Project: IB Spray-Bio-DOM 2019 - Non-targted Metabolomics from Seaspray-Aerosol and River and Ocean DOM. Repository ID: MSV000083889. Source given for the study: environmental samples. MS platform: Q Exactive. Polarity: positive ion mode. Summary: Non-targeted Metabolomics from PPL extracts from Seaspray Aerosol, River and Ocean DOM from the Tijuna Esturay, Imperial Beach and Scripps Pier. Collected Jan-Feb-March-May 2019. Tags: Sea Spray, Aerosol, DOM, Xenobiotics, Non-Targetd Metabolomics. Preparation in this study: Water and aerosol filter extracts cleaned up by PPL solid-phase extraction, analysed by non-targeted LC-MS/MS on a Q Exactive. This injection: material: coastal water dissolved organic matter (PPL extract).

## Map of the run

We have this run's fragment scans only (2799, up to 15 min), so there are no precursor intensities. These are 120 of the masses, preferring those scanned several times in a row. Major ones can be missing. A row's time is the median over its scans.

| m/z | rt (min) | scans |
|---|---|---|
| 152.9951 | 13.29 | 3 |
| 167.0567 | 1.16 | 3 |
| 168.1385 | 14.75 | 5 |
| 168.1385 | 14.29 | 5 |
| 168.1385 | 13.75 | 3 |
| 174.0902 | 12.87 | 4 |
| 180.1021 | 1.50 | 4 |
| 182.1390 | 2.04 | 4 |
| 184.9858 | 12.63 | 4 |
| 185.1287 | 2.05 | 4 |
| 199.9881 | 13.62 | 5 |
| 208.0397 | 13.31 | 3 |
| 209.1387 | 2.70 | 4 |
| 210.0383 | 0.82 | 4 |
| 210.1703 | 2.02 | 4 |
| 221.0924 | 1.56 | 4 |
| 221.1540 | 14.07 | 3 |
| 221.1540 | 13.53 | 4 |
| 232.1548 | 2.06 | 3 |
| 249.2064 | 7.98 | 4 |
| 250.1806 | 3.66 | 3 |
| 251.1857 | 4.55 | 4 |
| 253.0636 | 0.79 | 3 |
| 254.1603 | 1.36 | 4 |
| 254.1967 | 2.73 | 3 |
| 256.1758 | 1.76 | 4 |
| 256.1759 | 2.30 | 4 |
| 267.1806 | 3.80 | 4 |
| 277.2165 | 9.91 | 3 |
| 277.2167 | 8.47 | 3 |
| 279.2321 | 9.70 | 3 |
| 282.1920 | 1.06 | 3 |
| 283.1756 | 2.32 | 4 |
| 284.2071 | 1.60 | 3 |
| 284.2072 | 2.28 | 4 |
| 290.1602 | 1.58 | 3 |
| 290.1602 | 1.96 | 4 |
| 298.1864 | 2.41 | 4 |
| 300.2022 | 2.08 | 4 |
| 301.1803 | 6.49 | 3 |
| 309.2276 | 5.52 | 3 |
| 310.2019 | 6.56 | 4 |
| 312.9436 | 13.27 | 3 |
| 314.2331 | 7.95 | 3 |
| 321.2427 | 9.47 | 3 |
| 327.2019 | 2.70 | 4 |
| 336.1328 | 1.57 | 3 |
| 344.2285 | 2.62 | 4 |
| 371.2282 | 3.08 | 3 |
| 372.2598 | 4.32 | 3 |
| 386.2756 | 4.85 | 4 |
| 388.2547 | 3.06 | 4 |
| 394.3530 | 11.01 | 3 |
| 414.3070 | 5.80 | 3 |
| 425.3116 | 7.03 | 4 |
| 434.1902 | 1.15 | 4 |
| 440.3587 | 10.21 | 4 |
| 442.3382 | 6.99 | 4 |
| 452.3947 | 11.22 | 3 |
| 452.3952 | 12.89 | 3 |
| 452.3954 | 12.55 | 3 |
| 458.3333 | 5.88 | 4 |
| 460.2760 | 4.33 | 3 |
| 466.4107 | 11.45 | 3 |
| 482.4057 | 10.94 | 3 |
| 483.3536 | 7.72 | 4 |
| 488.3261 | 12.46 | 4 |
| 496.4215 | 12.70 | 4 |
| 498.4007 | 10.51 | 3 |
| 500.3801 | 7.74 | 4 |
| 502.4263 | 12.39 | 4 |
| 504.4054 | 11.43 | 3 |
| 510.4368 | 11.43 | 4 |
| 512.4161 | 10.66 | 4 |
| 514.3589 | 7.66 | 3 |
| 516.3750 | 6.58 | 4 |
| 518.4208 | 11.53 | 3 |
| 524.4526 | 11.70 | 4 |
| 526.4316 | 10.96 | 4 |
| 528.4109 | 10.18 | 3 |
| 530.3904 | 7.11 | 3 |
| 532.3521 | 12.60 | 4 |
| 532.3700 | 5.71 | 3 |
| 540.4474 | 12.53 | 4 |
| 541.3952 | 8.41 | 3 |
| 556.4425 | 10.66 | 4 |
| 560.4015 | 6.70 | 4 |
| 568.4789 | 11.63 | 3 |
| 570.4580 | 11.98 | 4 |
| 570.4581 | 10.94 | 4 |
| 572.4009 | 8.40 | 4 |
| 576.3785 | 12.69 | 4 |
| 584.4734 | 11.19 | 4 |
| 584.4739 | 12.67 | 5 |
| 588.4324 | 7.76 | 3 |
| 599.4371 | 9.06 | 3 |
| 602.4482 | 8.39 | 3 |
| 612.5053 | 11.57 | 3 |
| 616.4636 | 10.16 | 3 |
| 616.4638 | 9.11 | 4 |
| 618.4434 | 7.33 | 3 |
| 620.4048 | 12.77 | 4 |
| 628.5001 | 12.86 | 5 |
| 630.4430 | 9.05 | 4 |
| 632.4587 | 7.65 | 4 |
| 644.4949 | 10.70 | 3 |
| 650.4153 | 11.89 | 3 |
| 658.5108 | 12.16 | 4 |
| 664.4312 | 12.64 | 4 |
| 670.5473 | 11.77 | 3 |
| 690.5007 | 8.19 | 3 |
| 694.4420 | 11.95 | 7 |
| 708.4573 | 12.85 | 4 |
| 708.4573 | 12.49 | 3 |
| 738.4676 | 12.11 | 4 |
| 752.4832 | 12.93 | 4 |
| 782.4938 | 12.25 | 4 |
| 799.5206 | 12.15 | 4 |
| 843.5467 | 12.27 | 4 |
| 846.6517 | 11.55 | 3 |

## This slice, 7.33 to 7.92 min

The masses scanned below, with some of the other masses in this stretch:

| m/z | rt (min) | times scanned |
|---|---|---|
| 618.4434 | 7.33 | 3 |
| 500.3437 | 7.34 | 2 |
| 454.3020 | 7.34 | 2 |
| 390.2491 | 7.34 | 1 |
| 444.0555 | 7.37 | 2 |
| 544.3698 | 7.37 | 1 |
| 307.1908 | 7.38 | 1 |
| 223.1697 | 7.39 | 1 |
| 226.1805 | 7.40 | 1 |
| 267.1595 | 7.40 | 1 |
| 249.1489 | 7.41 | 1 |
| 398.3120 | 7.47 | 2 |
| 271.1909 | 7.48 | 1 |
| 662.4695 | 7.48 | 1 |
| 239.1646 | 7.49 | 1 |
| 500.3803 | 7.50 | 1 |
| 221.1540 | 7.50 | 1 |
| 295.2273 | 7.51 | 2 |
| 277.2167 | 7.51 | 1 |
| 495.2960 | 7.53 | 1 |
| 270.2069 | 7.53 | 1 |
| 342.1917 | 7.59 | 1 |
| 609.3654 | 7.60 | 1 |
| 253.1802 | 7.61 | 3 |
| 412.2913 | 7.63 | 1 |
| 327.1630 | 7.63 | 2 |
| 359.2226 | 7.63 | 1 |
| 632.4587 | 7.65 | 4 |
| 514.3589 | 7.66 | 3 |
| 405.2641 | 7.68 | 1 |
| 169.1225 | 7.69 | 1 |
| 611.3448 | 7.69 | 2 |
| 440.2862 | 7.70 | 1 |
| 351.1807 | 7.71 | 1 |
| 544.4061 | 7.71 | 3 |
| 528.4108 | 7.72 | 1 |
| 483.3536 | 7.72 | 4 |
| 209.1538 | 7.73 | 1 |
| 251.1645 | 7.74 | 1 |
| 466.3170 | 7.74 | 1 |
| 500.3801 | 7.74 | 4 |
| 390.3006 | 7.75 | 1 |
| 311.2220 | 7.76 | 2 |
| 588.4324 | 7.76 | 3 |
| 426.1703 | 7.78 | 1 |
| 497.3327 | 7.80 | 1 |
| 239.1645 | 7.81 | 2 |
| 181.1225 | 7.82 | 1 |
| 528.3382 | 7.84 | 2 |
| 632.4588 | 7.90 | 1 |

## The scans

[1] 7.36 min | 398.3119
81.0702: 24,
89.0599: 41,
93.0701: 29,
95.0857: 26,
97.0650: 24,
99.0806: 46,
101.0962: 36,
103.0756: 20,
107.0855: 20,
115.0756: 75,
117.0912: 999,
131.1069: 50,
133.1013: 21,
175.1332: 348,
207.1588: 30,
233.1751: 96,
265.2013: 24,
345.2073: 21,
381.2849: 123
Ion C19H44NO7+, likely [M+NH4]+ of C19H40O7; structure open.
Peaks:
89.0599: C4H9O2+
99.0806: C6H11O+
115.0756: C6H11O2+
117.0912: C6H13O2+
131.1069: C7H15O2+
175.1332: C9H19O3+
381.2849: C19H41O7+ loss of NH3
Ranked candidates for C19H40O7 [M+NH4]+:
COCC(C)OCC(C)OCC(C)OCC(C)OCC(C)OCC(C)O 7%
COCCCOCCCOCCCOCCCOCCCOCCCO 7%
COC(C)COC(C)COC(C)COC(C)COC(C)COC(C)CO 4%
something else 82%

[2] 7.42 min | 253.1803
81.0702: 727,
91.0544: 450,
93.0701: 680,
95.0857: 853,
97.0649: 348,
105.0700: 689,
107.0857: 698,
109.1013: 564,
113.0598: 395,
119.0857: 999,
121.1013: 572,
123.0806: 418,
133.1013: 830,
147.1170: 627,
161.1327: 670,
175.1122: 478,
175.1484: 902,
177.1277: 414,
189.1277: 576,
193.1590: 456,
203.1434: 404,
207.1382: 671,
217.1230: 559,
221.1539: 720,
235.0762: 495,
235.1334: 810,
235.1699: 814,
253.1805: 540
Ion C15H25O3+, likely [M+H]+ of C15H24O3; structure open.
Peaks:
81.0702: C6H9+ loss of C9H16O3
91.0544: C7H7+ loss of C8H18O3
93.0701: C7H9+ loss of C8H16O3
95.0857: C7H11+ loss of C8H14O3
97.0649: C6H9O+ loss of C9H16O2
105.0700: C8H9+ loss of C7H16O3
107.0857: C8H11+ loss of C7H14O3
109.1013: C8H13+ loss of C7H12O3
113.0598: C6H9O2+ loss of C9H16O
119.0857: C9H11+ loss of C6H14O3
121.1013: C9H13+ loss of C6H12O3
123.0806: C8H11O+ loss of C7H14O2
147.1170: C11H15+ loss of C4H10O3
161.1327: C12H17+ loss of C3H8O3
175.1122: C12H15O+
175.1484: C13H19+ loss of C2H6O3
177.1277: C12H17O+ loss of C3H8O2
189.1277: C13H17O+
193.1590: C13H21O+ loss of C2H4O2
203.1434: C14H19O+
207.1382: C13H19O2+ loss of C2H6O
221.1539: C14H21O2+ loss of CH4O
235.1699: C15H23O2+ loss of H2O
253.1805: C15H25O3+ (precursor)

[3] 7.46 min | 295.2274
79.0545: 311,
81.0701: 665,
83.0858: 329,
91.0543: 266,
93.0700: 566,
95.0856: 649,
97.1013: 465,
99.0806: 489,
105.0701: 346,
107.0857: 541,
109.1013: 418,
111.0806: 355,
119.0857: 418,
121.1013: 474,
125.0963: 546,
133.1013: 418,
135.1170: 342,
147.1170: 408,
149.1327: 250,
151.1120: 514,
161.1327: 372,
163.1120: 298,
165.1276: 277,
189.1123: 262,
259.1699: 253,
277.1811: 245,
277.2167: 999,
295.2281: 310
The ion is C18H31O3+.
Peaks:
79.0545: C6H7+
81.0701: C6H9+
83.0858: C6H11+
91.0543: C7H7+
93.0700: C7H9+
95.0856: C7H11+
97.1013: C7H13+ loss of C11H18O3
99.0806: C6H11O+ loss of C12H20O2
105.0701: C8H9+ loss of C10H22O3
107.0857: C8H11+ loss of C10H20O3
109.1013: C8H13+ loss of C10H18O3
111.0806: C7H11O+ loss of C11H20O2
119.0857: C9H11+ loss of C9H20O3
121.1013: C9H13+ loss of C9H18O3
125.0963: C8H13O+ loss of C10H18O2
135.1170: C10H15+ loss of C8H16O3
147.1170: C11H15+ loss of C7H16O3
149.1327: C11H17+ loss of C7H14O3
151.1120: C10H15O+ loss of C8H16O2
161.1327: C12H17+ loss of C6H14O3
163.1120: C11H15O+ loss of C7H16O2
165.1276: C11H17O+ loss of C7H14O2
277.2167: C18H29O2+ loss of H2O
295.2281: C18H31O3+ (precursor)

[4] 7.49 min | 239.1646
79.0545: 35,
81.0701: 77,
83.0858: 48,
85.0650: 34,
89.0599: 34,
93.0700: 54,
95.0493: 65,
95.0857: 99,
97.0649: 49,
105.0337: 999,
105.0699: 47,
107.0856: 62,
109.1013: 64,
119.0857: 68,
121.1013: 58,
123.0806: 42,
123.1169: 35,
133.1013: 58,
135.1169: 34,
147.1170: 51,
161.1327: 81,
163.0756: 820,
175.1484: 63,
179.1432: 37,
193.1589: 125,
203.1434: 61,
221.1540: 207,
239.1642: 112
The ion is C14H23O3+.
Peaks:
81.0701: C6H9+ loss of C8H14O3
83.0858: C6H11+ loss of C8H12O3
93.0700: C7H9+ loss of C7H14O3
95.0493: C6H7O+ loss of C8H16O2
95.0857: C7H11+ loss of C7H12O3
97.0649: C6H9O+ loss of C8H14O2
105.0337: C7H5O+
105.0699: C8H9+ loss of C6H14O3
107.0856: C8H11+ loss of C6H12O3
109.1013: C8H13+ loss of C6H10O3
119.0857: C9H11+ loss of C5H12O3
121.1013: C9H13+ loss of C5H10O3
123.0806: C8H11O+ loss of C6H12O2
147.1170: C11H15+ loss of C3H8O3
161.1327: C12H17+ loss of C2H6O3
175.1484: C13H19+ loss of CH2O2 + H2O
193.1589: C13H21O+ loss of CH2O2
203.1434: C14H19O+ loss of 2 H2O
221.1540: C14H21O2+ loss of H2O
239.1642: C14H23O3+ (precursor)

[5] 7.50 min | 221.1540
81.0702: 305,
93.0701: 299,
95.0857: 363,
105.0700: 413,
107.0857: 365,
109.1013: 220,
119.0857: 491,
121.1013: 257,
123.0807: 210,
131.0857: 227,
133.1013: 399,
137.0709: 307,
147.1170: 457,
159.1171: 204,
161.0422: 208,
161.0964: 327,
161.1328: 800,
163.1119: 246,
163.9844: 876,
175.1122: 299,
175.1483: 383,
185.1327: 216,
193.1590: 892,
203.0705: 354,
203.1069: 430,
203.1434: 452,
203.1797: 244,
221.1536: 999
The ion is C14H21O2+.
Peaks:
81.0702: C6H9+ loss of C8H12O2
93.0701: C7H9+ loss of C7H12O2
95.0857: C7H11+ loss of C7H10O2
105.0700: C8H9+ loss of C6H12O2
107.0857: C8H11+ loss of C6H10O2
109.1013: C8H13+ loss of C6H8O2
119.0857: C9H11+ loss of C5H10O2
121.1013: C9H13+ loss of C5H8O2
123.0807: C8H11O+ loss of C6H10O
131.0857: C10H11+ loss of C4H10O2
147.1170: C11H15+ loss of C3H6O2
159.1171: C12H15+ loss of C2H6O2
161.0964: C11H13O+ loss of C3H8O
161.1328: C12H17+ loss of C2H4O2
163.1119: C11H15O+ loss of C3H6O
175.1122: C12H15O+ loss of C2H6O
175.1483: C13H19+ loss of CH2O2
185.1327: C14H17+ loss of 2 H2O
193.1590: C13H21O+ loss of CO
203.1434: C14H19O+ loss of H2O
221.1536: C14H21O2+ (precursor)

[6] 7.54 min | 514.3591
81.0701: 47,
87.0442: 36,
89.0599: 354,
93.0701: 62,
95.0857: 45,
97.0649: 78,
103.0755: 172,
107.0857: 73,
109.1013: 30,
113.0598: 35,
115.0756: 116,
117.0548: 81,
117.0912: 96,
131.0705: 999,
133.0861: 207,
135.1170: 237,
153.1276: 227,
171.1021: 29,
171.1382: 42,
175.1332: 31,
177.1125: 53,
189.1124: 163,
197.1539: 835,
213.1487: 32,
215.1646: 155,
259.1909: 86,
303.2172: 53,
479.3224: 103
Ion C24H52NO10+, likely [M+NH4]+ of C24H48O10; structure open.
Peaks:
81.0701: C6H9+
89.0599: C4H9O2+
93.0701: C7H9+
95.0857: C7H11+
97.0649: C6H9O+
103.0755: C5H11O2+
107.0857: C8H11+
115.0756: C6H11O2+
117.0548: C5H9O3+
117.0912: C6H13O2+
131.0705: C6H11O3+
135.1170: C10H15+
153.1276: C10H17O+
171.1382: C10H19O2+
177.1125: C8H17O4+
189.1124: C9H17O4+
197.1539: C12H21O2+
215.1646: C12H23O3+
259.1909: C14H27O4+
479.3224: C24H47O9+ loss of H2O + NH3

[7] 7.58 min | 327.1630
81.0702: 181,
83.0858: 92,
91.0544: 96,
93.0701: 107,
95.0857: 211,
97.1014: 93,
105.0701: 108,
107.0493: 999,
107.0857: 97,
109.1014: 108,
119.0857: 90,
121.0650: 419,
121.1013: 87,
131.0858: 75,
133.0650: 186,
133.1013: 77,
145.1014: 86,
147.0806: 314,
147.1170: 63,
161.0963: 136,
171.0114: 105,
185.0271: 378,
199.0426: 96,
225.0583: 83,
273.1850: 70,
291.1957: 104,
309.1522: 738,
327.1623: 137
Ion formula probably C17H27O4S+.
Peaks:
81.0702: C6H9+
83.0858: C6H11+
91.0544: C7H7+
93.0701: C7H9+
95.0857: C7H11+
97.1014: C7H13+
105.0701: C8H9+
107.0493: C7H7O+
107.0857: C8H11+
109.1014: C8H13+
119.0857: C9H11+
121.0650: C8H9O+
121.1013: C9H13+
131.0858: C10H11+ loss of C7H16O4S
133.0650: C9H9O+ loss of C8H18O3S
145.1014: C11H13+ loss of C6H14O4S
147.0806: C10H11O+ loss of C7H16O3S
147.1170: C11H15+ loss of C6H12O4S
161.0963: C11H13O+ loss of C6H14O3S
171.0114: C7H7O3S+ loss of C10H20O
185.0271: C8H9O3S+ loss of C9H18O
199.0426: C9H11O3S+ loss of C8H16O
225.0583: C11H13O3S+ loss of C6H14O
309.1522: C17H25O3S+ loss of H2O
327.1623: C17H27O4S+ (precursor)

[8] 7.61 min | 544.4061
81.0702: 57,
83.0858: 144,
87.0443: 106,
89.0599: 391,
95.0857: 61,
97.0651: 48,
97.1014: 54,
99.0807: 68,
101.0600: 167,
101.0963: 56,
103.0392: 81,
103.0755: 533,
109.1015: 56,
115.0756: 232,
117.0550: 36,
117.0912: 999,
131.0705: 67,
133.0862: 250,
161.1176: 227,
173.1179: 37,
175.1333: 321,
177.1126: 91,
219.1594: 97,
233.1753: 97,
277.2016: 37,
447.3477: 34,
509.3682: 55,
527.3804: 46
Ion C26H58NO10+, likely [M+NH4]+ of C26H54O10; structure open.
Peaks:
81.0702: C6H9+
83.0858: C6H11+
87.0443: C4H7O2+
89.0599: C4H9O2+
95.0857: C7H11+
97.0651: C6H9O+
97.1014: C7H13+
99.0807: C6H11O+
101.0600: C5H9O2+
101.0963: C6H13O+
103.0392: C4H7O3+
103.0755: C5H11O2+
109.1015: C8H13+
115.0756: C6H11O2+
117.0912: C6H13O2+
131.0705: C6H11O3+
161.1176: C8H17O3+
175.1333: C9H19O3+
177.1126: C8H17O4+
219.1594: C11H23O4+
233.1753: C12H25O4+
509.3682: C26H53O9+ loss of H2O + NH3
527.3804: C26H55O10+ loss of NH3
Ranked candidates for C26H54O10 [M+NH4]+:
OCCCCCCCCCCOCCOCCOCCOCCOCCOCCOCCOCCO (in silico) 10%
CCCCCCCCC(O)COCCOCCOCCOCCOCCOCCOCCOCCO 4%
something else 86%

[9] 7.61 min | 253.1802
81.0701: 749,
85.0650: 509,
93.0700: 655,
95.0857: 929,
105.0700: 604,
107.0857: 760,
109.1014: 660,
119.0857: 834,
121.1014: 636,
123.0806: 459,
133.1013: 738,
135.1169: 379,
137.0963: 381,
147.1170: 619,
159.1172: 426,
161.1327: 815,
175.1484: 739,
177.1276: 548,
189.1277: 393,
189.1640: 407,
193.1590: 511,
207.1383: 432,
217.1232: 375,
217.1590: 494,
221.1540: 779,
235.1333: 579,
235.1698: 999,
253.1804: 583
The ion is C15H25O3+.
Peaks:
81.0701: C6H9+ loss of C9H16O3
85.0650: C5H9O+ loss of C10H16O2
93.0700: C7H9+ loss of C8H16O3
95.0857: C7H11+ loss of C8H14O3
105.0700: C8H9+ loss of C7H16O3
107.0857: C8H11+ loss of C7H14O3
109.1014: C8H13+ loss of C7H12O3
119.0857: C9H11+ loss of C6H14O3
121.1014: C9H13+ loss of C6H12O3
123.0806: C8H11O+ loss of C7H14O2
135.1169: C10H15+ loss of C5H10O3
137.0963: C9H13O+ loss of C6H12O2
147.1170: C11H15+ loss of C4H10O3
159.1172: C12H15+
161.1327: C12H17+ loss of C3H8O3
175.1484: C13H19+ loss of C2H6O3
177.1276: C12H17O+ loss of C3H8O2
189.1277: C13H17O+
189.1640: C14H21+ loss of CH2O2 + H2O
193.1590: C13H21O+ loss of C2H4O2
207.1383: C13H19O2+ loss of C2H6O
217.1590: C15H21O+ loss of 2 H2O
221.1540: C14H21O2+ loss of CH4O
235.1698: C15H23O2+ loss of H2O
253.1804: C15H25O3+ (precursor)

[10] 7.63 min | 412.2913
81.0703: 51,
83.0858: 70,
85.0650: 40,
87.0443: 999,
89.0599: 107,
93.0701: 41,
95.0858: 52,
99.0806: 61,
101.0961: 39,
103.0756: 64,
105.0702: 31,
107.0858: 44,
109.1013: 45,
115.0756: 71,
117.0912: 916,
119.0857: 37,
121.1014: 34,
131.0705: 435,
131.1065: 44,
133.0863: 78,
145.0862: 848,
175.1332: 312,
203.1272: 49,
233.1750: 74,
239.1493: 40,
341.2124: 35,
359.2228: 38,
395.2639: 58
Ion C19H42NO8+, likely [M+NH4]+ of C19H38O8; structure open.
Peaks:
81.0703: C6H9+
83.0858: C6H11+
87.0443: C4H7O2+
89.0599: C4H9O2+
93.0701: C7H9+
95.0858: C7H11+
99.0806: C6H11O+
103.0756: C5H11O2+
107.0858: C8H11+
109.1013: C8H13+
115.0756: C6H11O2+
117.0912: C6H13O2+
131.0705: C6H11O3+
131.1065: C7H15O2+
145.0862: C7H13O3+
175.1332: C9H19O3+
203.1272: C10H19O4+
233.1750: C12H25O4+ loss of C7H17NO4
239.1493: C10H23O6+ loss of C9H19NO2
395.2639: C19H39O8+ loss of NH3
Ranked candidates for C19H38O8 [M+NH4]+:
CCCCOCCOCCOCCOCCOCCOCCC(=O)OCC 46%
CCC(C)COCCOCCOCCOCCOCCOCCC(=O)OC 4%
something else 50%

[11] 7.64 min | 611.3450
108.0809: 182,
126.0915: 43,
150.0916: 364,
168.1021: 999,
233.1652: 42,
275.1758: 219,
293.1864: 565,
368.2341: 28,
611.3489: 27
Tentative formulas, best first: C33H47N4O7+ 0.79. The first would be C33H46N4O7 as [M+H]+. If C33H47N4O7+: assigned ions: 293.1864 C16H25N2O3+, 275.1758 C16H23N2O2+, 233.1652 C14H21N2O+, 168.1021 C9H14NO2+, 150.0916 C9H12NO+, 126.0915 C7H12NO+, 108.0809 C7H10N+.

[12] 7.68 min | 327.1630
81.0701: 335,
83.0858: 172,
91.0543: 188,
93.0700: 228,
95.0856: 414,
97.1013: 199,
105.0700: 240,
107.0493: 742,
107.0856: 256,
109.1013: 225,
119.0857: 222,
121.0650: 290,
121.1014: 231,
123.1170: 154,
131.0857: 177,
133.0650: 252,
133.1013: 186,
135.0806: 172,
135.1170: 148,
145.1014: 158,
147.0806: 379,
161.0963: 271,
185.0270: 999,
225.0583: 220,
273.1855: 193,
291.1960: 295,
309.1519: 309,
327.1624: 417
Ion formula probably C17H27O4S+.
Peaks:
81.0701: C6H9+
83.0858: C6H11+
91.0543: C7H7+
93.0700: C7H9+
95.0856: C7H11+
97.1013: C7H13+
105.0700: C8H9+
107.0493: C7H7O+
107.0856: C8H11+
109.1013: C8H13+
119.0857: C9H11+
121.0650: C8H9O+
121.1014: C9H13+
123.1170: C9H15+
131.0857: C10H11+ loss of C7H16O4S
133.0650: C9H9O+ loss of C8H18O3S
135.0806: C9H11O+ loss of C8H16O3S
135.1170: C10H15+ loss of C7H12O4S
145.1014: C11H13+ loss of C6H14O4S
147.0806: C10H11O+ loss of C7H16O3S
161.0963: C11H13O+ loss of C6H14O3S
185.0270: C8H9O3S+ loss of C9H18O
225.0583: C11H13O3S+ loss of C6H14O
309.1519: C17H25O3S+ loss of H2O
327.1624: C17H27O4S+ (precursor)

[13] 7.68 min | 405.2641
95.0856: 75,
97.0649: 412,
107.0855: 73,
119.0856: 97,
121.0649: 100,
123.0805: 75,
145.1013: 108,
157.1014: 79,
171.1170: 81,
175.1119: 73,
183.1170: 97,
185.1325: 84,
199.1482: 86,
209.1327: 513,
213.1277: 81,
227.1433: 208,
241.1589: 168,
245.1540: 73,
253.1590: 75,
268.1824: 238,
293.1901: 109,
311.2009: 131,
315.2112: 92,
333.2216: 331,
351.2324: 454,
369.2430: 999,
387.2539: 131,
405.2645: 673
[M+H]+ of C24H36O5; a weak lead is 7alpha,12alpha-dihydroxy-3-oxochol-4-en-24-oate, CC(CCC(=O)O)C1CCC2C3C(O)CC4=CC(=O)CCC4(C)C3CC(O)C12C or something close to it.
Peaks:
95.0856: C7H11+
97.0649: C6H9O+
107.0855: C8H11+
119.0856: C9H11+
121.0649: C8H9O+
123.0805: C8H11O+
145.1013: C11H13+
157.1014: C12H13+
171.1170: C13H15+
175.1119: C12H15O+
183.1170: C14H15+
185.1325: C14H17+
199.1482: C15H19+
209.1327: C16H17+
213.1277: C15H17O+ loss of C9H20O4
227.1433: C16H19O+ loss of C8H18O4
241.1589: C17H21O+ loss of C7H16O4
245.1540: C16H21O2+ loss of C8H16O3
268.1824: C19H24O+•
293.1901: C21H25O+
311.2009: C21H27O2+
315.2112: C24H27+
333.2216: C24H29O+
351.2324: C24H31O2+ loss of 3 H2O
369.2430: C24H33O3+ loss of 2 H2O
387.2539: C24H35O4+ loss of H2O
405.2645: C24H37O5+ (precursor)
Ranked candidates for C24H36O5 [M+H]+:
7alpha,12alpha-dihydroxy-3-oxochol-4-en-24-oate, CC(CCC(=O)O)C1CCC2C3C(O)CC4=CC(=O)CCC4(C)C3CC(O)C12C 36%
3alpha,12alpha-Dihydroxy-6-oxo-5beta-chol-7-en-24-oic Acid, CC(CCC(=O)O)C1CCC2C3=CC(=O)C4CC(O)CCC4(C)C3CC(O)C21C 12%
something else 52%

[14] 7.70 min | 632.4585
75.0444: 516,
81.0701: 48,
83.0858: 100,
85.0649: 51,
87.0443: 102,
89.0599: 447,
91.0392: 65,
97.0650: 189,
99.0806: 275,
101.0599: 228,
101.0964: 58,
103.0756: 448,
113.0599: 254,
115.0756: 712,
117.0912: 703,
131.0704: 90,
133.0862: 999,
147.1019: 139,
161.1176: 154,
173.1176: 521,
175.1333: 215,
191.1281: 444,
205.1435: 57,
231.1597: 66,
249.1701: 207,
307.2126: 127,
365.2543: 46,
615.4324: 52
[M+NH4]+ of C30H62O12; a weak lead is CC(O)COC(C)COC(C)COC(COCC(C)OCC(C)OC(C)CO)COCC(C)OCC(C)OC(C)CO or something close to it.
Peaks:
75.0444: C3H7O2+
81.0701: C6H9+
83.0858: C6H11+
85.0649: C5H9O+
87.0443: C4H7O2+
89.0599: C4H9O2+
91.0392: C3H7O3+
97.0650: C6H9O+
99.0806: C6H11O+
101.0599: C5H9O2+
101.0964: C6H13O+
103.0756: C5H11O2+
113.0599: C6H9O2+
115.0756: C6H11O2+
117.0912: C6H13O2+
131.0704: C6H11O3+
147.1019: C7H15O3+
161.1176: C8H17O3+
173.1176: C9H17O3+
175.1333: C9H19O3+
191.1281: C9H19O4+
205.1435: C10H21O4+
231.1597: C12H23O4+
249.1701: C12H25O5+
307.2126: C15H31O6+
615.4324: C30H63O12+ loss of NH3

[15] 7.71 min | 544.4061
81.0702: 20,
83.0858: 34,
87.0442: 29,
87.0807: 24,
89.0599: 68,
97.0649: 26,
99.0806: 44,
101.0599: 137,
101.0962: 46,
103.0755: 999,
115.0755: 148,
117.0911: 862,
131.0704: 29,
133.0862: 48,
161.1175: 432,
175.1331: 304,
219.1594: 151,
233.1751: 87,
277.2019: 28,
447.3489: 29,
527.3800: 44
Ion C26H58NO10+, likely [M+NH4]+ of C26H54O10; structure open.
Peaks:
89.0599: C4H9O2+
99.0806: C6H11O+
101.0599: C5H9O2+
101.0962: C6H13O+
103.0755: C5H11O2+
115.0755: C6H11O2+
117.0911: C6H13O2+
161.1175: C8H17O3+
175.1331: C9H19O3+
219.1594: C11H23O4+
233.1751: C12H25O4+
527.3800: C26H55O10+ loss of NH3
Ranked candidates for C26H54O10 [M+NH4]+:
CC(O)COC(C)COC(C)COC(C)COC(C)COC(C)COC(C)COC(C)COCCO (in silico) 15%
CCOCC(O)COC(C)COC(C)COC(C)COC(C)COC(C)COC(C)COC(C)CO 5%
CC(CO)OCC(C)OCC(C)OCC(C)OCC(C)OCC(C)OCC(C)OCC(C)OCCO (in silico) 5%
something else 75%

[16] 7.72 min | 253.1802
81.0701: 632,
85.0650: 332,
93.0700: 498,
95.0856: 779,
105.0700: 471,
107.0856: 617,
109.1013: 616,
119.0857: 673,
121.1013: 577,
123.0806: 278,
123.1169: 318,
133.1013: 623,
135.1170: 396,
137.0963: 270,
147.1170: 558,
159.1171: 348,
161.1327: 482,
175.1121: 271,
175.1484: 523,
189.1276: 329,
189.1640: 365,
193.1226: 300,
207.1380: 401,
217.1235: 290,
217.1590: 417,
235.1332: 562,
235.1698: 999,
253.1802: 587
The ion is C15H25O3+.
Peaks:
81.0701: C6H9+ loss of C9H16O3
85.0650: C5H9O+ loss of C10H16O2
93.0700: C7H9+ loss of C8H16O3
95.0856: C7H11+ loss of C8H14O3
105.0700: C8H9+ loss of C7H16O3
107.0856: C8H11+ loss of C7H14O3
109.1013: C8H13+ loss of C7H12O3
119.0857: C9H11+ loss of C6H14O3
121.1013: C9H13+ loss of C6H12O3
123.0806: C8H11O+ loss of C7H14O2
123.1169: C9H15+ loss of C6H10O3
135.1170: C10H15+ loss of C5H10O3
137.0963: C9H13O+ loss of C6H12O2
147.1170: C11H15+ loss of C4H10O3
159.1171: C12H15+
161.1327: C12H17+ loss of C3H8O3
175.1121: C12H15O+
175.1484: C13H19+ loss of C2H6O3
189.1276: C13H17O+
189.1640: C14H21+ loss of CH2O2 + H2O
193.1226: C12H17O2+ loss of C3H8O
207.1380: C13H19O2+ loss of C2H6O
217.1590: C15H21O+ loss of 2 H2O
235.1698: C15H23O2+ loss of H2O
253.1802: C15H25O3+ (precursor)

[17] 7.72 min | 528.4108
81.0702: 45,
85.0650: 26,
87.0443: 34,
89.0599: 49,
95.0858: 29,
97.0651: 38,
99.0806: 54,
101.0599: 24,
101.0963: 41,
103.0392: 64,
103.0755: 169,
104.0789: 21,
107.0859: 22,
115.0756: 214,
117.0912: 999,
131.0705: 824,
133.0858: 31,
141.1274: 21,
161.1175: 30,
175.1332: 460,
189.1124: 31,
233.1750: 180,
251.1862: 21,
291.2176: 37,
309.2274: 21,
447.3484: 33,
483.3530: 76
Ion C26H58NO9+, likely [M+NH4]+ of C26H54O9; structure open.
Peaks:
81.0702: C6H9+
89.0599: C4H9O2+
99.0806: C6H11O+
101.0963: C6H13O+
103.0392: C4H7O3+
103.0755: C5H11O2+
115.0756: C6H11O2+
117.0912: C6H13O2+
131.0705: C6H11O3+
175.1332: C9H19O3+
233.1750: C12H25O4+
483.3530: C24H51O9+ loss of C2H7N

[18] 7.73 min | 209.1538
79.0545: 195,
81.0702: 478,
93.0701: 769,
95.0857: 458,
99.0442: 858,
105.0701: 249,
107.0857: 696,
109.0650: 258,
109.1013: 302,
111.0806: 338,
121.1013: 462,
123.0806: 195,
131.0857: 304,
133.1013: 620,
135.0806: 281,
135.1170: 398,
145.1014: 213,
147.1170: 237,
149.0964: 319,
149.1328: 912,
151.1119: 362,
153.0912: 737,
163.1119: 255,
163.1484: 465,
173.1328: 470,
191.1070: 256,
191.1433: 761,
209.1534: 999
The ion is C13H21O2+.
Peaks:
79.0545: C6H7+ loss of C7H14O2
81.0702: C6H9+ loss of C7H12O2
93.0701: C7H9+ loss of C6H12O2
95.0857: C7H11+ loss of C6H10O2
99.0442: C5H7O2+ loss of C8H14
105.0701: C8H9+ loss of C5H12O2
107.0857: C8H11+ loss of C5H10O2
109.0650: C7H9O+ loss of C6H12O
109.1013: C8H13+ loss of C5H8O2
111.0806: C7H11O+ loss of C6H10O
121.1013: C9H13+ loss of C4H8O2
123.0806: C8H11O+ loss of C5H10O
131.0857: C10H11+
135.0806: C9H11O+ loss of C4H10O
135.1170: C10H15+ loss of C3H6O2
145.1014: C11H13+
147.1170: C11H15+ loss of C2H6O2
149.0964: C10H13O+ loss of C3H8O
149.1328: C11H17+ loss of C2H4O2
151.1119: C10H15O+ loss of C3H6O
153.0912: C9H13O2+ loss of C4H8
163.1119: C11H15O+ loss of C2H6O
163.1484: C12H19+ loss of CH2O2
173.1328: C13H17+ loss of 2 H2O
191.1433: C13H19O+ loss of H2O
209.1534: C13H21O2+ (precursor)

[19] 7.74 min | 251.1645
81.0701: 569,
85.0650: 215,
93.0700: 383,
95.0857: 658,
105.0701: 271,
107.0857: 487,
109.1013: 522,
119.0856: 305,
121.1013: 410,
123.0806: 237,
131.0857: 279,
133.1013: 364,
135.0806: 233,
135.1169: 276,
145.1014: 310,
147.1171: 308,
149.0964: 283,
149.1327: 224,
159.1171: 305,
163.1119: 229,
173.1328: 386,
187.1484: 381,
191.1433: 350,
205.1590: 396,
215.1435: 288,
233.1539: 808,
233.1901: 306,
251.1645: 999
The ion is C15H23O3+.
Peaks:
81.0701: C6H9+ loss of C9H14O3
85.0650: C5H9O+ loss of C10H14O2
93.0700: C7H9+ loss of C8H14O3
95.0857: C7H11+ loss of C8H12O3
105.0701: C8H9+ loss of C7H14O3
107.0857: C8H11+ loss of C7H12O3
109.1013: C8H13+ loss of C7H10O3
119.0856: C9H11+ loss of C6H12O3
121.1013: C9H13+ loss of C6H10O3
123.0806: C8H11O+ loss of C7H12O2
131.0857: C10H11+ loss of C5H12O3
135.0806: C9H11O+ loss of C6H12O2
135.1169: C10H15+ loss of C5H8O3
145.1014: C11H13+ loss of C4H10O3
147.1171: C11H15+ loss of C4H8O3
149.0964: C10H13O+ loss of C5H10O2
149.1327: C11H17+ loss of C4H6O3
159.1171: C12H15+ loss of C3H8O3
163.1119: C11H15O+ loss of C4H8O2
173.1328: C13H17+ loss of C2H6O3
187.1484: C14H19+ loss of CH2O2 + H2O
191.1433: C13H19O+ loss of C2H4O2
205.1590: C14H21O+ loss of CH2O2
215.1435: C15H19O+ loss of 2 H2O
233.1539: C15H21O2+ loss of H2O
251.1645: C15H23O3+ (precursor)

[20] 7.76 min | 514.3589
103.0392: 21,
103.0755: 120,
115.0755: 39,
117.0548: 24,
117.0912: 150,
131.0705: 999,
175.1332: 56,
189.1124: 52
Ion C24H52NO10+, likely [M+NH4]+ of C24H48O10; structure open.
Peaks:
103.0755: C5H11O2+
117.0912: C6H13O2+
131.0705: C6H11O3+
175.1332: C9H19O3+
189.1124: C9H17O4+
Ranked candidates for C24H48O10 [M+NH4]+:
CC(O)COC(C)COC(C)COC(C)COC(C)COC(C)COC(C)COC(C)C(=O)O (in silico) 13%
CC(O)COC(C)COC(C)COC(C)COC(C)COC(C)COC(C)COCCC(=O)O 10%
CC(O)COC(C)COC(C)COC(C)C(=O)OC(C)COC(C)COC(C)COC(C)CO 4%
something else 73%

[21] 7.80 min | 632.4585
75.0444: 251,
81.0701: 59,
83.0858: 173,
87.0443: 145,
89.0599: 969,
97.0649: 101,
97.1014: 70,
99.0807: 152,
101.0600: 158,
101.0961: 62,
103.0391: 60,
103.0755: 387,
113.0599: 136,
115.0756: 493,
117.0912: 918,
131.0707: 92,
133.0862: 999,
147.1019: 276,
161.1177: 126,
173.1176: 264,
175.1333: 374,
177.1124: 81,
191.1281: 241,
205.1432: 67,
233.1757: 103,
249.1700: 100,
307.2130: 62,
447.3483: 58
Ion C30H66NO12+, likely [M+NH4]+ of C30H62O12; structure open.
Peaks:
75.0444: C3H7O2+
81.0701: C6H9+
83.0858: C6H11+
87.0443: C4H7O2+
89.0599: C4H9O2+
97.0649: C6H9O+
97.1014: C7H13+
99.0807: C6H11O+
101.0600: C5H9O2+
101.0961: C6H13O+
103.0391: C4H7O3+
103.0755: C5H11O2+
113.0599: C6H9O2+
115.0756: C6H11O2+
117.0912: C6H13O2+
131.0707: C6H11O3+
147.1019: C7H15O3+
161.1177: C8H17O3+
173.1176: C9H17O3+
175.1333: C9H19O3+
177.1124: C8H17O4+
191.1281: C9H19O4+
205.1432: C10H21O4+
233.1757: C12H25O4+
249.1700: C12H25O5+

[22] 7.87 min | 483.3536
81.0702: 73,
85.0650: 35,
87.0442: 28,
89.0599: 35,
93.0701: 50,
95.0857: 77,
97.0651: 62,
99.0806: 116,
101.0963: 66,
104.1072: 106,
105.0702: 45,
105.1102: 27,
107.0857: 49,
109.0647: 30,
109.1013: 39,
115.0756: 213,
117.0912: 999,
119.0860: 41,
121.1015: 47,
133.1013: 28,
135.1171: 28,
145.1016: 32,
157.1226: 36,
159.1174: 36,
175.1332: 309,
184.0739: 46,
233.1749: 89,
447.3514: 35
Likely PPG (8), CC(O)COC(C)COC(C)COC(C)COC(C)COC(C)COC(C)COC(C)CO or a close isomer (C24H50O9, [M+H]+).
Peaks:
81.0702: C6H9+
93.0701: C7H9+
95.0857: C7H11+
97.0651: C6H9O+
99.0806: C6H11O+
101.0963: C6H13O+
105.0702: C8H9+
107.0857: C8H11+
115.0756: C6H11O2+
117.0912: C6H13O2+
119.0860: C9H11+
121.1015: C9H13+
175.1332: C9H19O3+
233.1749: C12H25O4+
Ranked candidates for C24H50O9 [M+H]+:
PPG (8), CC(O)COC(C)COC(C)COC(C)COC(C)COC(C)COC(C)COC(C)CO 32%
CC(O)COC(C)COC(C)COC(C)COCC(C)OCC(C)OCC(C)OCC(C)O 6%
something else 62%

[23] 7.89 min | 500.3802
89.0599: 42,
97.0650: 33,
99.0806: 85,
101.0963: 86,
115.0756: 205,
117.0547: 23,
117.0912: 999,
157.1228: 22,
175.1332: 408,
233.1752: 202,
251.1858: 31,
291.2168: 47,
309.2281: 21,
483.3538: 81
Comes out with scan 22, and together they fit one molecule, C24H50O9, as [M+H]+ there and [M+NH4]+ here. Likely PPG (8), CC(O)COC(C)COC(C)COC(C)COC(C)COC(C)COC(C)COC(C)CO (C24H50O9, [M+NH4]+).
Peaks:
89.0599: C4H9O2+ (piece *COC(C)CO)
99.0806: C6H11O+
101.0963: C6H13O+
115.0756: C6H11O2+
117.0912: C6H13O2+
175.1332: C9H19O3+
233.1752: C12H25O4+
483.3538: C24H51O9+ loss of NH3
Ranked candidates for C24H50O9 [M+NH4]+:
PPG (8), CC(O)COC(C)COC(C)COC(C)COC(C)COC(C)COC(C)COC(C)CO 77%
OCCCOCCCOCCCOCCCOCCCOCCCOCCCOCCCO 5%
CC(O)COC(C)COC(C)COC(C)COCC(C)OCC(C)OCC(C)OCC(C)O 4%
something else 14%

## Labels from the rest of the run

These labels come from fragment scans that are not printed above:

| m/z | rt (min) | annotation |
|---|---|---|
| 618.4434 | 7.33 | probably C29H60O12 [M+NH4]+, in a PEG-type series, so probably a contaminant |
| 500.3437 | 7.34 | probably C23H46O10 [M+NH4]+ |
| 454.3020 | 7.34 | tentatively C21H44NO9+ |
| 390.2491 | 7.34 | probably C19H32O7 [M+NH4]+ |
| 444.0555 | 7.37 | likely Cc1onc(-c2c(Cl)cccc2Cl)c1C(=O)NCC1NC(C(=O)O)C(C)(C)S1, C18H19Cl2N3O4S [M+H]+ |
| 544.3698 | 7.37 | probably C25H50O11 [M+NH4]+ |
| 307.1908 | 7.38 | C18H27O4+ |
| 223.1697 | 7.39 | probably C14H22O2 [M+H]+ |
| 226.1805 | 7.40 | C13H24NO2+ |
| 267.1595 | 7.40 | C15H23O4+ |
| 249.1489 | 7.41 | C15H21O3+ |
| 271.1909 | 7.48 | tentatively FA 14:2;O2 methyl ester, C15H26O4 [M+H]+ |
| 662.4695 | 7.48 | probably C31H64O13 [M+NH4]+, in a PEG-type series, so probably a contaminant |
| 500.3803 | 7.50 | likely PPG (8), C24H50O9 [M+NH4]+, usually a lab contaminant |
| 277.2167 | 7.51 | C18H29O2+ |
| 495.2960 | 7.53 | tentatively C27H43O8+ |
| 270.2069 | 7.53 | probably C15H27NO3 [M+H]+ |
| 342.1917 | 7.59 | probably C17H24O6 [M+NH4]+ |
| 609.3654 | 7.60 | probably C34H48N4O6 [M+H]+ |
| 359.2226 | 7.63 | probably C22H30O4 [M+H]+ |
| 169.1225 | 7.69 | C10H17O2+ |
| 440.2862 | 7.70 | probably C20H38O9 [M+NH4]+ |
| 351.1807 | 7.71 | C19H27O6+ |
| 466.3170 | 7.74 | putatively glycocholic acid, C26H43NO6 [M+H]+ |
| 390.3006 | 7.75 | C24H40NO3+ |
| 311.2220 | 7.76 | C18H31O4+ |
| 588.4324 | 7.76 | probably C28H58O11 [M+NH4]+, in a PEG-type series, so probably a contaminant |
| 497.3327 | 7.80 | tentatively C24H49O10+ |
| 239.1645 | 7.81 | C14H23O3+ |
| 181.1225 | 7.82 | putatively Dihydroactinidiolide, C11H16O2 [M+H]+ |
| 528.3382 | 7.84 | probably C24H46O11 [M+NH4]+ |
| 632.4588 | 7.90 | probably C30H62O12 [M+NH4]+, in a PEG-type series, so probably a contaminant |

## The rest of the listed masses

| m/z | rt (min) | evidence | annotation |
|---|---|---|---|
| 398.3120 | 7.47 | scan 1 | probably C19H40O7 [M+NH4]+, in a PEG-type series, so probably a contaminant |
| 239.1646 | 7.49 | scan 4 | C14H23O3+ |
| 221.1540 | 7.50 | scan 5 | C14H21O2+ |
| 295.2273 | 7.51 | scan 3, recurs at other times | C18H31O3+ (perhaps background, or a peak's tail) |
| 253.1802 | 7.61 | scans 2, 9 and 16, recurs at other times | probably C15H24O3 [M+H]+ (perhaps background, or a peak's tail) |
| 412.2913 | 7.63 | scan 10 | probably C19H38O8 [M+NH4]+ |
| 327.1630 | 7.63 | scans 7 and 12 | tentatively C17H27O4S+ |
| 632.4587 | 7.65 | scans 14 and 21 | tentatively CC(O)COC(C)COC(C)COC(COCC(C)OCC(C)OC(C)CO)COCC(C)OCC(C)OC(C)CO or an isomer, C30H62O12 [M+NH4]+, usually a lab contaminant |
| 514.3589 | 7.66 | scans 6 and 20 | probably C24H48O10 [M+NH4]+, in a PEG-type series, so probably a contaminant |
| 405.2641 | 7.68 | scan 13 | tentatively 7alpha,12alpha-dihydroxy-3-oxochol-4-en-24-oate or an isomer, C24H36O5 [M+H]+ |
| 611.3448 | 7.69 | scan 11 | unassigned |
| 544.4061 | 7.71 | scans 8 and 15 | probably C26H54O10 [M+NH4]+, in a PEG-type series, so probably a contaminant |
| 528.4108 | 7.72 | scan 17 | probably C26H54O9 [M+NH4]+ |
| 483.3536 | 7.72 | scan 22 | likely PPG (8) or an isomer, C24H50O9 [M+H]+, usually a lab contaminant |
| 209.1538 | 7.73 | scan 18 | C13H21O2+ |
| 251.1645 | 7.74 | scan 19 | C15H23O3+ |
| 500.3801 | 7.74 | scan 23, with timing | probably [M+NH4]+ of the molecule that gives 483.3536 (likely PPG (8) or an isomer), usually a lab contaminant |
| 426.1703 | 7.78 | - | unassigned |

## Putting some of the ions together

- At 7.72 min, 2 masses probably come from one molecule, likely PPG (8) or an isomer (C24H50O9), usually a lab contaminant: 483.3536 [M+H]+ and 500.3801 [M+NH4]+.